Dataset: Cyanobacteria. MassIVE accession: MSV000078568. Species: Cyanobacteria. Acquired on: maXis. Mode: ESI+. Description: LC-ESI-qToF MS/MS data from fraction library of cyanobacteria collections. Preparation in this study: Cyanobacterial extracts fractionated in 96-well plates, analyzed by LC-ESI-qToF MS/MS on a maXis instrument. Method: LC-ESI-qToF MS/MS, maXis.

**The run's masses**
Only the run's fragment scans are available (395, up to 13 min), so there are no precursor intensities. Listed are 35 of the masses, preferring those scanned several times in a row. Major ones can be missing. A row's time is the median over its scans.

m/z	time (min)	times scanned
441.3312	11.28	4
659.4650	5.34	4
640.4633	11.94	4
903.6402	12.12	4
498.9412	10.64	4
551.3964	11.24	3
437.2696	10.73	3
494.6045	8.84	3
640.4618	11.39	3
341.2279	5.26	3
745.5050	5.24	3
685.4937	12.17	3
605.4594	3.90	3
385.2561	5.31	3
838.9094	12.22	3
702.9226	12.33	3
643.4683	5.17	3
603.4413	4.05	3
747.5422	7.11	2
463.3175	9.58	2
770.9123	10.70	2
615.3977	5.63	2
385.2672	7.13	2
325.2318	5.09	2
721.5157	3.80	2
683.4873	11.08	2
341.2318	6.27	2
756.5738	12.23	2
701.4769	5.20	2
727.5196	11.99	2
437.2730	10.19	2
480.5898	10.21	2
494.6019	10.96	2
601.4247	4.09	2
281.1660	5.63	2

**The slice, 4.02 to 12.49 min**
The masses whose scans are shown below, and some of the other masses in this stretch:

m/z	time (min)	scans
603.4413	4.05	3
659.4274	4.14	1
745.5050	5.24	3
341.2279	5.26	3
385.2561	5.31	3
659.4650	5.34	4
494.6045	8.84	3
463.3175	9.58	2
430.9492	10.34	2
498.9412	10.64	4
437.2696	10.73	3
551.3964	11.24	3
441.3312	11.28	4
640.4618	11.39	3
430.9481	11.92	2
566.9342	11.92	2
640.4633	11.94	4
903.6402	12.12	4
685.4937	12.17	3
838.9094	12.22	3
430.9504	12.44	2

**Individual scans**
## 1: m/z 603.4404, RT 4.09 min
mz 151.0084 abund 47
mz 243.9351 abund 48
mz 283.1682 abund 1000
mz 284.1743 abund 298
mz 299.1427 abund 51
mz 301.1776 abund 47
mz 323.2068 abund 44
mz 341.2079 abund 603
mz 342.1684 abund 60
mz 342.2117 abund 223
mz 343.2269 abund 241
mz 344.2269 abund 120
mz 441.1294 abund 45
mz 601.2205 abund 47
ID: Ion formula probably C40H59O4+.
Fragment ions:
  283.1682 C19H23O2+
  299.1427 C22H19O+
  301.1776 C19H25O3+
  341.2079 C22H29O3+
  343.2269 C22H31O3+

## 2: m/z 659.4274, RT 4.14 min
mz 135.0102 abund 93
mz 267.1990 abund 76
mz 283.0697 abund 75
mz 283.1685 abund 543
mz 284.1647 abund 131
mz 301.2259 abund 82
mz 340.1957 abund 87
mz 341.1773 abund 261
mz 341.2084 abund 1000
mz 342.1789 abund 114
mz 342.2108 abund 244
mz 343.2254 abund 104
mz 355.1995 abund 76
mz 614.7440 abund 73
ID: Ion formula probably C40H60NaO6+. This ion alone may not settle the call.
Fragment ions:
  341.1773 C21H25O4+
  355.1995 C24H28NaO+

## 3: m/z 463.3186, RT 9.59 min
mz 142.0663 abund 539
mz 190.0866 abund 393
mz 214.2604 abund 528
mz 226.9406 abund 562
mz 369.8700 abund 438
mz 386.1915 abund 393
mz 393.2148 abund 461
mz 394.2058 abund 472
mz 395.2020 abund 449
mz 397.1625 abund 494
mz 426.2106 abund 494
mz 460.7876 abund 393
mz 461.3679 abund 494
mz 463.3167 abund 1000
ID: Ion formula probably C26H48KO4+. This ion alone may not settle the call.

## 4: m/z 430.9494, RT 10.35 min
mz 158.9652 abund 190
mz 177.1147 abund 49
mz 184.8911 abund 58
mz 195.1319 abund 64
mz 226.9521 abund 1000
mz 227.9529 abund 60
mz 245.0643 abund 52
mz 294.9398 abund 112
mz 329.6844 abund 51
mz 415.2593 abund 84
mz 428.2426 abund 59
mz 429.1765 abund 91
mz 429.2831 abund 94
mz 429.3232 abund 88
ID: Likely inorganic or metal-containing ion. A better scan would help confirm this.

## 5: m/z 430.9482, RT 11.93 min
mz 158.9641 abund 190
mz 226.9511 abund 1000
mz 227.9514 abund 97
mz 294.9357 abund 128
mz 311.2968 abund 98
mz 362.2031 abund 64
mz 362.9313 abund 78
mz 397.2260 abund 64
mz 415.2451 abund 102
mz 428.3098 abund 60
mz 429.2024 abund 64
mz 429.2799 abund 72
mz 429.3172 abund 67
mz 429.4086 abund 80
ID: Likely inorganic or metal-containing ion.

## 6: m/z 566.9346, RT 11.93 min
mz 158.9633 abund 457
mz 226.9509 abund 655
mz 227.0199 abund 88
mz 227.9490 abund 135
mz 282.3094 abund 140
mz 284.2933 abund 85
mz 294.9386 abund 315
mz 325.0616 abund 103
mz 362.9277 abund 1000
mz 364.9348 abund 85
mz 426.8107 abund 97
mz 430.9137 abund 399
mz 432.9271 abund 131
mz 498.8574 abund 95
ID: Likely inorganic or metal-containing ion. A better scan would help confirm this.

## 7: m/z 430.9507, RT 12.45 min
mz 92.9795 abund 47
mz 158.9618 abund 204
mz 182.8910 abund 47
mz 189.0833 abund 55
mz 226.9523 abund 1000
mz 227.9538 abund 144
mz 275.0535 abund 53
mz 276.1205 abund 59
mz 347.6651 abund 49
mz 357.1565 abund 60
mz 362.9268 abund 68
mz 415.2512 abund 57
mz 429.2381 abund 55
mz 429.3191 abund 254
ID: Likely inorganic or metal-containing ion.

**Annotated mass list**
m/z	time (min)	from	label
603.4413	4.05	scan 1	tentatively C40H59O4+
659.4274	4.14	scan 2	tentatively C40H60NaO6+
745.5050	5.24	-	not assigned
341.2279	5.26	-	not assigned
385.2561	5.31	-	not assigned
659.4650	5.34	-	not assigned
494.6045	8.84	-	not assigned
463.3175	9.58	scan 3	tentatively C26H48KO4+
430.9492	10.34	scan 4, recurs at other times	probably an inorganic or metal-containing ion (perhaps background, or a peak's tail)
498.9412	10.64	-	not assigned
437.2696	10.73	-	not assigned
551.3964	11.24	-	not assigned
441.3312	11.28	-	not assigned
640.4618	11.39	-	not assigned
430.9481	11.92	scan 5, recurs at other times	probably an inorganic or metal-containing ion (perhaps background, or a peak's tail)
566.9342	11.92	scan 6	probably an inorganic or metal-containing ion
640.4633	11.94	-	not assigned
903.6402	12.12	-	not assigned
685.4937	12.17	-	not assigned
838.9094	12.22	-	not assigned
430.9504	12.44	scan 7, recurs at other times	probably an inorganic or metal-containing ion (perhaps background, or a peak's tail)